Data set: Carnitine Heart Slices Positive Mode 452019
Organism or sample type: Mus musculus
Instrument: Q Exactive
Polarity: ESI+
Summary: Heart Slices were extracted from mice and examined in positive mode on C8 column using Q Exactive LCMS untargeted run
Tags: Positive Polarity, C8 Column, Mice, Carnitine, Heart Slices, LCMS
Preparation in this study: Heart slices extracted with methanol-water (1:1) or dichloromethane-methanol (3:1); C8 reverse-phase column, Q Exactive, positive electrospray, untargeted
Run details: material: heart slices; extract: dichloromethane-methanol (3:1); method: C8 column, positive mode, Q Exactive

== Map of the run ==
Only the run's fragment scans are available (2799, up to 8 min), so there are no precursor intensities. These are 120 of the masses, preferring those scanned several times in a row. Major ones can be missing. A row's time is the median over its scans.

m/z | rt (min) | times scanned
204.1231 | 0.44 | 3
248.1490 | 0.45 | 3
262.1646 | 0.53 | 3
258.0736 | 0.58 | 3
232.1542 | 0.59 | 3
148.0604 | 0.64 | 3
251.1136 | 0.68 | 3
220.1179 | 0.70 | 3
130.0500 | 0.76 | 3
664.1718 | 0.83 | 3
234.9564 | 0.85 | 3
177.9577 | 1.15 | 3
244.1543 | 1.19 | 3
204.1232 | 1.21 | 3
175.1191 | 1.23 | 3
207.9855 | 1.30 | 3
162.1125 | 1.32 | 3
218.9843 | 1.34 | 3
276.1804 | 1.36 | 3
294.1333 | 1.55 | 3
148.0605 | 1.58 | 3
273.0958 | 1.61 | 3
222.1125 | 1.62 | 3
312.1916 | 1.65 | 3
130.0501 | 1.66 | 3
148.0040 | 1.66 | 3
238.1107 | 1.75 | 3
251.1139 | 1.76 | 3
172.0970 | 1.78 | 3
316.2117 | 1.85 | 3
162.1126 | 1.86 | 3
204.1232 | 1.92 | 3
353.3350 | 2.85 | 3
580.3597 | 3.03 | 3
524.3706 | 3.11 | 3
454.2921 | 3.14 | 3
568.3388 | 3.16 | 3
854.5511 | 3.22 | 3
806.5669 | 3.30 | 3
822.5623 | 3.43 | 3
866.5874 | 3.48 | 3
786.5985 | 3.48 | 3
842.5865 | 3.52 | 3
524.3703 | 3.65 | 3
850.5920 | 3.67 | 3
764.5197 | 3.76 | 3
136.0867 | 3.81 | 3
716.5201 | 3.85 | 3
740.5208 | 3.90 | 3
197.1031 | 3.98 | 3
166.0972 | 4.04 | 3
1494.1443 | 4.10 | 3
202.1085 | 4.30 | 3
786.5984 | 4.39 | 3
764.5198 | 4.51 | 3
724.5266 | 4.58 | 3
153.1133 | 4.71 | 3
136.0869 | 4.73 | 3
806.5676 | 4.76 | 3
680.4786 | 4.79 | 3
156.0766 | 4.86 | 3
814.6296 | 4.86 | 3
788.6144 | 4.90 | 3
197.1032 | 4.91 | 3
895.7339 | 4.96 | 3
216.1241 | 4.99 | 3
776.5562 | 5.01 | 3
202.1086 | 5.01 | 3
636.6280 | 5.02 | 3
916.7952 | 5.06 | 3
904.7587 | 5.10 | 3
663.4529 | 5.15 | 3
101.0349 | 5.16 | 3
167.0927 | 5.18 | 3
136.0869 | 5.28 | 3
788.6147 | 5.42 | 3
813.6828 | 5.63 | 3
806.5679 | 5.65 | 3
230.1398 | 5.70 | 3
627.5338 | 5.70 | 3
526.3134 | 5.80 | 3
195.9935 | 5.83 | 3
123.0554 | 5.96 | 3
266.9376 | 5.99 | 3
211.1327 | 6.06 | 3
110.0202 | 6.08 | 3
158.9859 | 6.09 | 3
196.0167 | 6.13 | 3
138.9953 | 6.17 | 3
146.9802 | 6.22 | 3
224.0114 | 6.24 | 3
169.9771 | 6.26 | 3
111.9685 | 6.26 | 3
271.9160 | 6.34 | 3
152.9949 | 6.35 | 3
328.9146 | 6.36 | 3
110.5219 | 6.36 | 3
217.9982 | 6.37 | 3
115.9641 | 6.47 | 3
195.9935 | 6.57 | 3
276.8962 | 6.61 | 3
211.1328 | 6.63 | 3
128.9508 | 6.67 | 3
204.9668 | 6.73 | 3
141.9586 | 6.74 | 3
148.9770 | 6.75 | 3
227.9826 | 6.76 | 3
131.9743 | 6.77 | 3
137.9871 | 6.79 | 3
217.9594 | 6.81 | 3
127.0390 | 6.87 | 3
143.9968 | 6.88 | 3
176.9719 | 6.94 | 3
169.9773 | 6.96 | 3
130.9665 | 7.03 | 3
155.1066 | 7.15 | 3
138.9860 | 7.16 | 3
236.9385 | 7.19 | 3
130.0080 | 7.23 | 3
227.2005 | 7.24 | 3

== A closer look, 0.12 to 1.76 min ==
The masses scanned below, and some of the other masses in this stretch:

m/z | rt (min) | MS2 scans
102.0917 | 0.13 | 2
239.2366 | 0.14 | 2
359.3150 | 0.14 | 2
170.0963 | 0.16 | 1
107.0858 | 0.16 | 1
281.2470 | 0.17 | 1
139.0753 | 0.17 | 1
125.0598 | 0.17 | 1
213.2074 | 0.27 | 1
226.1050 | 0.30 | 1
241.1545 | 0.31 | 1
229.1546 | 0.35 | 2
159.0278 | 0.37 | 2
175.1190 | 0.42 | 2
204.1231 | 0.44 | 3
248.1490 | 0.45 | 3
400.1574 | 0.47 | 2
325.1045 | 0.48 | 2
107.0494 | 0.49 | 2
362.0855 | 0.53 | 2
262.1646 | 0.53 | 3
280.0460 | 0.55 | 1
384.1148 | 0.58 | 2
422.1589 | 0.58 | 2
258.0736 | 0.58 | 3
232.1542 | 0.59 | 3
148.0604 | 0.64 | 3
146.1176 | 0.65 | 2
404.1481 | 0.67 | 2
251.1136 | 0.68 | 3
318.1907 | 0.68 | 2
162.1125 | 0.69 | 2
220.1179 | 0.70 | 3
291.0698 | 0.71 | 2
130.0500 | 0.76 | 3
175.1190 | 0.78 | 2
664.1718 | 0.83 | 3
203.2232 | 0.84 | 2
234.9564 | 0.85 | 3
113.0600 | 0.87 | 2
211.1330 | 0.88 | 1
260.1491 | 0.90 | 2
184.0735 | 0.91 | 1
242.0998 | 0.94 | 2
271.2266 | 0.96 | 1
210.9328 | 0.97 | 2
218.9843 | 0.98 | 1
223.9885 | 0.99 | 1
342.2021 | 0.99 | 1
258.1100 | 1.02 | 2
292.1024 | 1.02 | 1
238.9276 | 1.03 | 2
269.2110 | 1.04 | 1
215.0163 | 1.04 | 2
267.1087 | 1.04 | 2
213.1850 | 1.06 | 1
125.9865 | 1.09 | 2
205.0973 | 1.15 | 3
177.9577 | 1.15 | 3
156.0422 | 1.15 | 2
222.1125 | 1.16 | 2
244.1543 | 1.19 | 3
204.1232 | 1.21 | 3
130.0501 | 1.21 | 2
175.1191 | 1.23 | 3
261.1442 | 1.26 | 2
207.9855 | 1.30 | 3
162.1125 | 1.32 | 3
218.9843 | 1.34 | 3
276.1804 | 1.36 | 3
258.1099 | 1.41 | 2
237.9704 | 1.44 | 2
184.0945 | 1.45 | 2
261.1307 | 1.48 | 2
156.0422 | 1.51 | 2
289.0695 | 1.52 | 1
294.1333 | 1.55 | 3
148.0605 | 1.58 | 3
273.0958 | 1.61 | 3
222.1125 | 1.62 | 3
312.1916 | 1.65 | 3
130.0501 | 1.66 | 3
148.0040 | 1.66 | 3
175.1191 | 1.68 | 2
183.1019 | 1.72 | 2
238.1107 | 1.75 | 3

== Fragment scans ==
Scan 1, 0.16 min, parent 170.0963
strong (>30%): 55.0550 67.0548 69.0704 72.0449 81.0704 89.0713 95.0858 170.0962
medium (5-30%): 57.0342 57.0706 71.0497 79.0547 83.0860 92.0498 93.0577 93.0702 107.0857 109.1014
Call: Ion formula C12H12N+; adduct and structure open.

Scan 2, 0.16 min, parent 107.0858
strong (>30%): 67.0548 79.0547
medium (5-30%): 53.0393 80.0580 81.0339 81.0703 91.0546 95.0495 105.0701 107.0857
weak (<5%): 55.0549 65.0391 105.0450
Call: Ion formula C8H11+; adduct and structure open.
Peak formulas, by exact mass: 53.0393 = C4H5+ (C4H6 lost) | 67.0548 = C5H7+ (C3H4 lost) | 79.0547 = C6H7+ (C2H4 lost) | 81.0703 = C6H9+ (C2H2 lost) | 91.0546 = C7H7+ (CH4 lost) | 107.0857 = C8H11+ precursor

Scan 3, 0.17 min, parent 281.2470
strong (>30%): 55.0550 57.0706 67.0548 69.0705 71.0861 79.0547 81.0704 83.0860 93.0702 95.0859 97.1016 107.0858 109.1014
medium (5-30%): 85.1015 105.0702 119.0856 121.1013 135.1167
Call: Tentative: FA 18:2 (C18H32O2, [M+H]+). (fatty acid).
Peak formulas, by exact mass: 55.0550 = C4H7+ | 57.0706 = C4H9+ | 67.0548 = C5H7+ | 69.0705 = C5H9+ | 71.0861 = C5H11+ | 79.0547 = C6H7+ | 81.0704 = C6H9+ | 83.0860 = C6H11+ (C12H22O2 lost) | 93.0702 = C7H9+ (C11H24O2 lost) | 95.0859 = C7H11+ (C11H22O2 lost) | 97.1016 = C7H13+ (C11H20O2 lost) | 105.0702 = C8H9+ | 107.0858 = C8H11+ (C10H22O2 lost) | 109.1014 = C8H13+ (C10H20O2 lost) | 119.0856 = C9H11+ | 121.1013 = C9H13+ (C9H20O2 lost) | 135.1167 = C10H15+ (C8H18O2 lost)

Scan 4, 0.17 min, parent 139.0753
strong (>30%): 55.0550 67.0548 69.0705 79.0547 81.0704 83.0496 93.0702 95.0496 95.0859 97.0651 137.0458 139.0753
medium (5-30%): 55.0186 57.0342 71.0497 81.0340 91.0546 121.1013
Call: Ion C8H11O2+, likely [M+H]+ of C8H10O2; structure open.
Peak formulas, by exact mass: 55.0186 = C3H3O+ (C5H8O lost) | 55.0550 = C4H7+ (C4H4O2 lost) | 57.0342 = C3H5O+ (C5H6O lost) | 67.0548 = C5H7+ (C3H4O2 lost) | 69.0705 = C5H9+ (C3H2O2 lost) | 71.0497 = C4H7O+ (C4H4O lost) | 79.0547 = C6H7+ (C2H4O2 lost) | 81.0340 = C5H5O+ (C3H6O lost) | 81.0704 = C6H9+ (C2H2O2 lost) | 83.0496 = C5H7O+ (C3H4O lost) | 91.0546 = C7H7+ (CH4O2 lost) | 93.0702 = C7H9+ (CH2O2 lost) | 95.0496 = C6H7O+ (C2H4O lost) | 95.0859 = C7H11+ (CO2 lost) | 97.0651 = C6H9O+ (C2H2O lost) | 139.0753 = C8H11O2+ precursor

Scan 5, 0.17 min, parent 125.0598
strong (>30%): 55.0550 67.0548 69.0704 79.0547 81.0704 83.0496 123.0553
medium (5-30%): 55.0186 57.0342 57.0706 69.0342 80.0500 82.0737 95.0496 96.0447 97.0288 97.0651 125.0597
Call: Ion C7H9O2+, likely [M+H]+ of C7H8O2; structure open.
Peak formulas, by exact mass: 55.0186 = C3H3O+ (C4H6O lost) | 55.0550 = C4H7+ (C3H2O2 lost) | 57.0342 = C3H5O+ (C4H4O lost) | 67.0548 = C5H7+ (C2H2O2 lost) | 69.0342 = C4H5O+ (C3H4O lost) | 69.0704 = C5H9+ (C2O2 lost) | 79.0547 = C6H7+ (CH2O2 lost) | 81.0704 = C6H9+ (CO2 lost) | 83.0496 = C5H7O+ (C2H2O lost) | 95.0496 = C6H7O+ (CH2O lost) | 97.0288 = C5H5O2+ (C2H4 lost) | 97.0651 = C6H9O+ (CO lost) | 125.0597 = C7H9O2+ precursor
Structure candidates for C7H8O2 [M+H]+, most likely first: 0.08 Gastrodigenin, OCc1ccc(O)cc1 | 0.07 Methylhydroquinone, Cc1cc(O)ccc1O | 0.04 3-hydroxybenzyl alcohol, OCc1cccc(O)c1 | 0.03 Salicyl alcohol, OCc1ccccc1O | 0.78 something else

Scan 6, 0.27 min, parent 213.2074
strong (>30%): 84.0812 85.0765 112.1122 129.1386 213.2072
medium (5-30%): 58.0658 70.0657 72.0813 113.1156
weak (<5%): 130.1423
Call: Ion formula C11H25N4+; adduct and structure open.
Peak formulas, by exact mass: 58.0658 = C3H8N+ (C8H17N3 lost) | 70.0657 = C4H8N+ (C7H17N3 lost) | 72.0813 = C4H10N+ (C7H15N3 lost) | 84.0812 = C5H10N+ (C6H15N3 lost) | 85.0765 = C4H9N2+ (C7H16N2 lost) | 112.1122 = C7H14N+ (C4H11N3 lost) | 129.1386 = C7H17N2+ (C4H8N2 lost) | 213.2072 = C11H25N4+ precursor

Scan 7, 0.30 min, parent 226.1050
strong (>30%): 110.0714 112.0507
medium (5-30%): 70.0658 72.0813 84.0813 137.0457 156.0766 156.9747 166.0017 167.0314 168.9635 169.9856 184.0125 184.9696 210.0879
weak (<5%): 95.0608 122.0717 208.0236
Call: Ion formula C9H17NNaO4+; adduct and structure open. Another ion of the same compound would help confirm this.
Peak formulas, by exact mass: 70.0658 = C4H8N+ (C5H9NaO4 lost) | 72.0813 = C4H10N+ (C5H7NaO4 lost) | 84.0813 = C5H10N+ (C4H7NaO4 lost) | 167.0314 = C6H8NaO4+ (C3H9N lost)

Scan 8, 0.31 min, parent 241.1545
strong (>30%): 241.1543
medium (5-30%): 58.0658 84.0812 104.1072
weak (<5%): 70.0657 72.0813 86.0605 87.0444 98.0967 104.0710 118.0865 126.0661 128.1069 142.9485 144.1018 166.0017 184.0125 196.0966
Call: Ion formula C12H21N2O3+; adduct and structure open.
Peak formulas, by exact mass: 58.0658 = C3H8N+ (C9H13NO3 lost) | 70.0657 = C4H8N+ (C8H13NO3 lost) | 72.0813 = C4H10N+ (C8H11NO3 lost) | 84.0812 = C5H10N+ (C7H11NO3 lost) | 86.0605 = C4H8NO+ (C8H13NO2 lost) | 87.0444 = C4H7O2+ (C8H14N2O lost) | 98.0967 = C6H12N+ (C6H9NO3 lost) | 104.0710 = C4H10NO2+ (C8H11NO lost) | 104.1072 = C5H14NO+ (C7H7NO2 lost) | 118.0865 = C5H12NO2+ (C7H9NO lost) | 128.1069 = C7H14NO+ (C5H7NO2 lost) | 144.1018 = C7H14NO2+ (C5H7NO lost) | 196.0966 = C10H14NO3+ (C2H7N lost) | 241.1543 = C12H21N2O3+ precursor

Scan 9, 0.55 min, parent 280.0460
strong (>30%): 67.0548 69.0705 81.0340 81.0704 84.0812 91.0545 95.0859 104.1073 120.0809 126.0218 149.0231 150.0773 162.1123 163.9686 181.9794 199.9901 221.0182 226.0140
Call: Small ions: 91.0545 C7H7+, 81.0340 C5H5O+, 69.0705 C5H9+, 67.0548 C5H7+. Possible markers: 91.0545 (benzyl or tropylium).

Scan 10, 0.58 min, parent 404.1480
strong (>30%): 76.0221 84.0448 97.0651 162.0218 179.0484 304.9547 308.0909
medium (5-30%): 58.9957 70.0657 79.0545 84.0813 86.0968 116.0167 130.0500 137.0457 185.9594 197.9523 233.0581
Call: Ion C16H26N3O7S+, likely [M+H]+ of C16H25N3O7S; structure open.
Peak formulas, by exact mass: 58.9957 = C2H3S+ | 70.0657 = C4H8N+ | 76.0221 = C2H6NS+ | 79.0545 = C6H7+ | 84.0448 = C4H6NO+ | 84.0813 = C5H10N+ | 86.0968 = C5H12N+ | 97.0651 = C6H9O+ | 116.0167 = C4H6NOS+ | 130.0500 = C5H8NO3+ | 137.0457 = C4H9O5+ | 162.0218 = C5H8NO3S+ | 179.0484 = C5H11N2O3S+ | 308.0909 = C10H18N3O6S+ (C6H8O lost)

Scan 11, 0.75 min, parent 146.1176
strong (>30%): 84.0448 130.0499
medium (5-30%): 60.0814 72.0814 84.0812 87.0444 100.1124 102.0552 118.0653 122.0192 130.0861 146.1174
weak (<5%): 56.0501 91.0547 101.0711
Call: Ion formula C7H16NO2+; adduct and structure open.
Peak formulas, by exact mass: 60.0814 = C3H10N+ (C4H6O2 lost) | 72.0814 = C4H10N+ (C3H6O2 lost) | 84.0448 = C4H6NO+ | 84.0812 = C5H10N+ (C2H6O2 lost) | 87.0444 = C4H7O2+ (C3H9N lost) | 100.1124 = C6H14N+ (CH2O2 lost) | 102.0552 = C4H8NO2+ (C3H8 lost) | 130.0861 = C6H12NO2+ (CH4 lost) | 146.1174 = C7H16NO2+ precursor

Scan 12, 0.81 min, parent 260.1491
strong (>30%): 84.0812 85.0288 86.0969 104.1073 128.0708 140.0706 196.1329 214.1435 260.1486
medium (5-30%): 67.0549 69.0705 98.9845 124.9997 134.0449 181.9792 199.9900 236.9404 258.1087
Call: Best ion formula, uncertain: C12H22NO5+. Likely class: Carboxylic acids and derivatives.
Peak formulas, by exact mass: 67.0549 = C5H7+ (C7H15NO5 lost) | 69.0705 = C5H9+ (C7H13NO5 lost) | 84.0812 = C5H10N+ (C7H12O5 lost) | 85.0288 = C4H5O2+ (C8H17NO3 lost) | 86.0969 = C5H12N+ (C7H10O5 lost) | 104.1073 = C5H14NO+ (C7H8O4 lost) | 128.0708 = C6H10NO2+ (C6H12O3 lost) | 134.0449 = C4H8NO4+ (C8H14O lost) | 140.0706 = C7H10NO2+ (C5H12O3 lost) | 196.1329 = C11H18NO2+ (CH2O2 + H2O lost) | 214.1435 = C11H20NO3+ (CH2O2 lost) | 260.1486 = C12H22NO5+ precursor

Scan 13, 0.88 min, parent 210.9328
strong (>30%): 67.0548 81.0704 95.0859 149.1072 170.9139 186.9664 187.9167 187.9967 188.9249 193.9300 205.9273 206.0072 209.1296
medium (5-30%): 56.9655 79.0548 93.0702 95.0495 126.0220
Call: No annotation.

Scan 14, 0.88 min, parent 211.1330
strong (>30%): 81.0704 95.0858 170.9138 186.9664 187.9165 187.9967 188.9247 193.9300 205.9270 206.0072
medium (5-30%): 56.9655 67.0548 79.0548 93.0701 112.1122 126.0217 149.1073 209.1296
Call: Small ions: 149.1073 C9H13N2+, 95.0858 C7H11+, 93.0701 C7H9+, 81.0704 C6H9+, 79.0548 C6H7+, 67.0548 C5H7+.

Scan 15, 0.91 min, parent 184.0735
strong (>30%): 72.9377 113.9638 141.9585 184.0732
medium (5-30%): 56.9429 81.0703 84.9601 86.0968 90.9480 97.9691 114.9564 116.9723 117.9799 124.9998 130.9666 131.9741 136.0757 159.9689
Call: Best ion formula, uncertain: C5H15NO4P+. This scan alone may not settle the call. Some main peaks are unassigned, so the spectrum may be mixed.

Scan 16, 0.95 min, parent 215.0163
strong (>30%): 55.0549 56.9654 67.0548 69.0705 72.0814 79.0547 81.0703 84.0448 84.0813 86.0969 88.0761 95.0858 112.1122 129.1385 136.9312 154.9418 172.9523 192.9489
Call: Unassigned.

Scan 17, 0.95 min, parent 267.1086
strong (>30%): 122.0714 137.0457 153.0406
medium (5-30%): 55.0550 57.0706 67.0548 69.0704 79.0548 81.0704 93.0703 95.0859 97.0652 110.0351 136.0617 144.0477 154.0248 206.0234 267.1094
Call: Ion C11H15N4O4+, likely [M+H]+ of C11H14N4O4; structure open.
Peak formulas, by exact mass: 55.0550 = C4H7+ | 57.0706 = C4H9+ | 67.0548 = C5H7+ | 69.0704 = C5H9+ (C6H6N4O4 lost) | 79.0548 = C6H7+ (C5H8N4O4 lost) | 81.0704 = C6H9+ (C5H6N4O4 lost) | 93.0703 = C7H9+ (C4H6N4O4 lost) | 95.0859 = C7H11+ (C4H4N4O4 lost) | 97.0652 = C6H9O+ (C5H6N4O3 lost) | 110.0351 = C4H4N3O+ (C7H11NO3 lost) | 122.0714 = C6H8N3+ (C5H7NO4 lost) | 136.0617 = C4H10NO4+ (C7H5N3 lost) | 137.0457 = C5H5N4O+ (C6H10O3 lost) | 153.0406 = C5H5N4O2+ (C6H10O2 lost) | 154.0248 = C5H4N3O3+ (C6H11NO lost) | 267.1094 = C11H15N4O4+ precursor

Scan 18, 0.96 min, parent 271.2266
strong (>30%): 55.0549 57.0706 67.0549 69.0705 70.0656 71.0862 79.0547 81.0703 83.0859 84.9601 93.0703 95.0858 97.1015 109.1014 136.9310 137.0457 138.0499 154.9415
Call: Small ions: 109.1014 C8H13+, 97.1015 C7H13+, 95.0858 C7H11+, 83.0859 C6H11+, 81.0703 C6H9+, 71.0862 C5H11+, 70.0656 C4H8N+, 69.0705 C5H9+, 67.0549 C5H7+, 57.0706 C4H9+, 55.0549 C4H7+. Possible markers: 70.0656 (proline immonium).

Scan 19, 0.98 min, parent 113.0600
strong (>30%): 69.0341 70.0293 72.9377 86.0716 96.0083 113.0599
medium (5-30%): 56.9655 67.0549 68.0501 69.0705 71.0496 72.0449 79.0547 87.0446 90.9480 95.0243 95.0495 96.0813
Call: Ion formula C6H9O2+; adduct and structure open. May be an in-source fragment.

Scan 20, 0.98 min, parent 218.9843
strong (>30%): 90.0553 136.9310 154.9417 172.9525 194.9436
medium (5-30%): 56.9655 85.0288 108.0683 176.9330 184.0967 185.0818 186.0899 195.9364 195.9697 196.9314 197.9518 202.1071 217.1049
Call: Reads as inorganic or metal-containing ion.

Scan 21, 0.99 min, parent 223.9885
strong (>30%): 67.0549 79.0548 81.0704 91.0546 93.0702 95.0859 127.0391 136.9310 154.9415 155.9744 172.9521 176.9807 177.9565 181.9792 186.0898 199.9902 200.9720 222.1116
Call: Reads as inorganic or metal-containing ion. This scan alone may not settle the call.

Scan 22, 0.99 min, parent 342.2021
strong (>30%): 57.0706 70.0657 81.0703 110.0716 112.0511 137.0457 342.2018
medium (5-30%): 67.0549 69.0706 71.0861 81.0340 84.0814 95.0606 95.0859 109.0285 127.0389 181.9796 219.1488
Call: Candidate ion formulas, none certain: C16H28N3O5+, score 0.43. Small ions: 112.0511 C4H6N3O+, 110.0716 C5H8N3+, 109.0285 C6H5O2+, 95.0859 C7H11+, 95.0606 C5H7N2+, 84.0814 C5H10N+, 81.0703 C6H9+, 81.0340 C5H5O+, 71.0861 C5H11+, 70.0657 C4H8N+, 69.0706 C5H9+, 67.0549 C5H7+, 57.0706 C4H9+. Possible markers: 110.0716 (histidine immonium), 84.0814 (lysine or pipecolate immonium), 70.0657 (proline immonium).

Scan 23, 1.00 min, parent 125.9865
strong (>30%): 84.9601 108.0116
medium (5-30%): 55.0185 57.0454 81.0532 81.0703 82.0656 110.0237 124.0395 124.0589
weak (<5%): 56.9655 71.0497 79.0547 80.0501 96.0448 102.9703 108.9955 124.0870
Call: Unknown.

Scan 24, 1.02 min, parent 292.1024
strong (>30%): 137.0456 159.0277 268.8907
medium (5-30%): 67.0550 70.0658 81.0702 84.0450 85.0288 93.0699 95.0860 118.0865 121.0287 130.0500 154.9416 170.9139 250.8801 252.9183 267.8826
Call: Ion formula C11H18NO8+; adduct and structure open. This scan alone may not settle the call.

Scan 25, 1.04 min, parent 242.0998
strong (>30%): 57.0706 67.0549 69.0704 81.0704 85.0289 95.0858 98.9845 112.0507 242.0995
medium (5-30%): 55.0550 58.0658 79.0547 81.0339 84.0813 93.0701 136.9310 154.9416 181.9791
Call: Likely pantothenic acid, CC(C)(CO)C(O)C(=O)NCCC(=O)O (C9H17NO5, [M+Na]+). Another ion of the same compound would help confirm this.
Peak formulas, by exact mass: 55.0550 = C4H7+ (C5H10NNaO5 lost) | 57.0706 = C4H9+ (C5H8NNaO5 lost) | 58.0658 = C3H8N+ (C6H9NaO5 lost) | 67.0549 = C5H7+ (C4H10NNaO5 lost) | 69.0704 = C5H9+ (C4H8NNaO5 lost) | 79.0547 = C6H7+ | 81.0339 = C5H5O+ | 81.0704 = C6H9+ (C3H8NNaO5 lost) | 84.0813 = C5H10N+ (C4H7NaO5 lost) | 85.0289 = C4H5O2+ (C5H12NNaO3 lost) | 93.0701 = C7H9+ | 95.0858 = C7H11+ (C2H6NNaO5 lost) | 242.0995 = C9H17NNaO5+ precursor

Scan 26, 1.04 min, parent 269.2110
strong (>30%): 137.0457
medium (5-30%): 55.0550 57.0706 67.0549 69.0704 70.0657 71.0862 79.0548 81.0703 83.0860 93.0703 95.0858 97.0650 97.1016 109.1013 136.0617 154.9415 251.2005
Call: Ion formula C16H29O3+; adduct and structure open. Some main peaks are unassigned, so the spectrum may be mixed.

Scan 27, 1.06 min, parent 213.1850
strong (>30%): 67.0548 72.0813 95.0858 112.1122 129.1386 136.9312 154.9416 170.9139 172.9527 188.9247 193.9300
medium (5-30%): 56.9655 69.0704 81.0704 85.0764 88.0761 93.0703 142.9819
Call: Small ions: 95.0858 C7H11+, 81.0704 C6H9+, 69.0704 C5H9+, 67.0548 C5H7+.

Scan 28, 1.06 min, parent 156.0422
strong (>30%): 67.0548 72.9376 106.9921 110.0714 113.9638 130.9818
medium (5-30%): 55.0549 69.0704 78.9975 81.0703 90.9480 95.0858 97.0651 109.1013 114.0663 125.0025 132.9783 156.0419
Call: Unknown.

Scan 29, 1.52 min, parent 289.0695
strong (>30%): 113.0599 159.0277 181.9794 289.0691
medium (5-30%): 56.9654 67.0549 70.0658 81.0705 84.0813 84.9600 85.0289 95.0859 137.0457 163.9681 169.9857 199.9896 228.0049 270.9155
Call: Small ions: 113.0599 C6H9O2+, 95.0859 C7H11+, 85.0289 C4H5O2+, 84.0813 C5H10N+, 81.0705 C6H9+, 70.0658 C4H8N+, 67.0549 C5H7+. Possible markers: 84.0813 (lysine or pipecolate immonium), 70.0658 (proline immonium).

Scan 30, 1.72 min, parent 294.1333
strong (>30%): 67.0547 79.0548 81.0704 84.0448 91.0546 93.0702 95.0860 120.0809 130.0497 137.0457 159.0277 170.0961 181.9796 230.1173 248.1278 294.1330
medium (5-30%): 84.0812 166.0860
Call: Best ion formula, uncertain: C15H20NO5+.
Peak formulas, by exact mass: 67.0547 = C5H7+ | 79.0548 = C6H7+ | 81.0704 = C6H9+ | 84.0448 = C4H6NO+ | 84.0812 = C5H10N+ | 91.0546 = C7H7+ | 93.0702 = C7H9+ | 95.0860 = C7H11+ (C8H9NO5 lost) | 120.0809 = C8H10N+ (C7H10O5 lost) | 130.0497 = C5H8NO3+ (C10H12O2 lost) | 137.0457 = C4H9O5+ (C11H11N lost) | 166.0860 = C9H12NO2+ (C6H8O3 lost) | 170.0961 = C12H12N+ (C3H8O5 lost) | 230.1173 = C14H16NO2+ (CH2O2 + H2O lost) | 248.1278 = C14H18NO3+ (CH2O2 lost) | 294.1330 = C15H20NO5+ precursor
Structure candidates for C15H19NO5 [M+H]+, most likely first: 0.09 6-[(1-carboxy-2-phenylethyl)amino]-6-oxohexanoic acid, O=C(O)CCCCC(=O)NC(Cc1ccccc1)C(=O)O (in silico) | 0.91 something else

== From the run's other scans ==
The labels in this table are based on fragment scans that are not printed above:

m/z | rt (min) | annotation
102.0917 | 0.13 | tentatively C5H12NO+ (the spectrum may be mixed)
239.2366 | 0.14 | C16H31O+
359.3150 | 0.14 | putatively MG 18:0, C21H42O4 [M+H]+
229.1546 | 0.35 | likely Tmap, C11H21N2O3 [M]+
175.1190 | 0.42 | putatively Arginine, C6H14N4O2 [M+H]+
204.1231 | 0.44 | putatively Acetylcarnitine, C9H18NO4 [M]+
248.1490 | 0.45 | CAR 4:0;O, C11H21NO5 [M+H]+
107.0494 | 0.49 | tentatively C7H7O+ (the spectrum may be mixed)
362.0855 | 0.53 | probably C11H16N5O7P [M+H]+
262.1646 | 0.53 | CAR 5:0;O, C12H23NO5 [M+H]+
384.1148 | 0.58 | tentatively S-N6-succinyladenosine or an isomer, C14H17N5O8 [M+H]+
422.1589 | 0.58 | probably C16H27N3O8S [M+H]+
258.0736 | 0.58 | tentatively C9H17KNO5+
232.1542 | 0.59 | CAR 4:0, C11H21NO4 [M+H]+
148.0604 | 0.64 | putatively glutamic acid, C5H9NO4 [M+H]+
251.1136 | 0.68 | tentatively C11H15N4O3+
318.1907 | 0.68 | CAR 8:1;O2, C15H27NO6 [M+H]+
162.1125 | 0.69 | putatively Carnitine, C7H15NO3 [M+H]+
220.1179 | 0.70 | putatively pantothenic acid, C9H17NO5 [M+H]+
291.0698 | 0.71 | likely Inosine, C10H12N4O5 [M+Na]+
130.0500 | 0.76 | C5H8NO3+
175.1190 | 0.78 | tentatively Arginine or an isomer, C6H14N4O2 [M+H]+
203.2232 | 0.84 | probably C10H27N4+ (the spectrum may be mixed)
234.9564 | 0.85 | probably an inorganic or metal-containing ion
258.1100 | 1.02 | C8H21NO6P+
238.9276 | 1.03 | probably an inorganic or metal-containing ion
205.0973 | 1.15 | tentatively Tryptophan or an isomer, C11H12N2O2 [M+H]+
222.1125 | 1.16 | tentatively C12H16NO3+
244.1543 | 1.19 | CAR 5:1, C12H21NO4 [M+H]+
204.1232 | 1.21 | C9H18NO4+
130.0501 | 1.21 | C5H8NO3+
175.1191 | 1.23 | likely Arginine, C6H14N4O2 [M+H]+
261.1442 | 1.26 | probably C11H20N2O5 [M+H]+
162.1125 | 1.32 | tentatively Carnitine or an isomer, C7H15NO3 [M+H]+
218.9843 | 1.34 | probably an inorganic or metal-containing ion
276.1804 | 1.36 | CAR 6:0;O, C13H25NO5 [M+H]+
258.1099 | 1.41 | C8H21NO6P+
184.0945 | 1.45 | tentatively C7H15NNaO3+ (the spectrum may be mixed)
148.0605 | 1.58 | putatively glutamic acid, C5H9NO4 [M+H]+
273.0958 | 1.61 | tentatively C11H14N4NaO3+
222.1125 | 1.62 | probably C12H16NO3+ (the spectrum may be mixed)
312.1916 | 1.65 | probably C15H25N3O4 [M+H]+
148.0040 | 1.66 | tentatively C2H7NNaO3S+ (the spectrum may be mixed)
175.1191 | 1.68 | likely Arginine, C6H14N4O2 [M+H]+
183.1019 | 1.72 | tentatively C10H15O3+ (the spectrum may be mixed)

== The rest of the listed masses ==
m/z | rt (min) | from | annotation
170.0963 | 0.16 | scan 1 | probably C12H12N+
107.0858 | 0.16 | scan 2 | C8H11+
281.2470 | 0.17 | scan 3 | tentatively FA 18:2 or an isomer, C18H32O2 [M+H]+
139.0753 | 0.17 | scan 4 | probably C8H10O2 [M+H]+
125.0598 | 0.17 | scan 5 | probably C7H8O2 [M+H]+
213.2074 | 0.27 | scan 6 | C11H25N4+
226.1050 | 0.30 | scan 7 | probably C9H17NNaO4+
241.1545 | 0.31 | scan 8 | C12H21N2O3+
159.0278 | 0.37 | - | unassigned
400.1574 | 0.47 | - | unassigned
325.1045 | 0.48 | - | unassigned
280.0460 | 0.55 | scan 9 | unassigned
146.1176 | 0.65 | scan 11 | C7H16NO2+
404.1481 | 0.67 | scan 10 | probably C16H25N3O7S [M+H]+
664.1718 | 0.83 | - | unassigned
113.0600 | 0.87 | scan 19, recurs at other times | probably C6H9O2+ (perhaps background, or a peak's tail)
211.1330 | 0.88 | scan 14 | unassigned
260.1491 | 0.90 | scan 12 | tentatively C12H22NO5+
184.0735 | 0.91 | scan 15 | tentatively C5H15NO4P+ (the spectrum may be mixed)
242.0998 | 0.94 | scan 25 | likely pantothenic acid, C9H17NO5 [M+Na]+
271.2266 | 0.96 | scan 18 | unassigned
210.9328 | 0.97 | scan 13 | unassigned
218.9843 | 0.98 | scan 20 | probably an inorganic or metal-containing ion
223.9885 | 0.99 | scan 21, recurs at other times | probably an inorganic or metal-containing ion (perhaps background, or a peak's tail)
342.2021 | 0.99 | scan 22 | unassigned
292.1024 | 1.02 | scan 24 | probably C11H18NO8+
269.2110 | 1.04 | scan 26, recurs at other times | probably C16H29O3+ (the spectrum may be mixed) (perhaps background, or a peak's tail)
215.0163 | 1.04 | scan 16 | unassigned
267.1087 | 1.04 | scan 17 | probably C11H14N4O4 [M+H]+
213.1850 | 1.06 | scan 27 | unassigned
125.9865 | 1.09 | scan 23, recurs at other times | unassigned (perhaps background, or a peak's tail)
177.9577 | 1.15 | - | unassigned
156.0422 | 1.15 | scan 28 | unassigned
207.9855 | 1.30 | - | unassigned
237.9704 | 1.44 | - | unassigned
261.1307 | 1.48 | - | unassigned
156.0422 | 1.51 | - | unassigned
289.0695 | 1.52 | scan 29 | unassigned
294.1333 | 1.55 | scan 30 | tentatively C15H20NO5+
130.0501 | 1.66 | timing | probably [M+H-H2O]+ of the molecule that gives 148.0605 (putatively glutamic acid)
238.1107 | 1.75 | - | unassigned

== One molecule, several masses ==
- At 1.58 min, 2 masses probably come from one molecule, putatively glutamic acid (C5H9NO4): 148.0605 [M+H]+ and 130.0501 [M+H-H2O]+.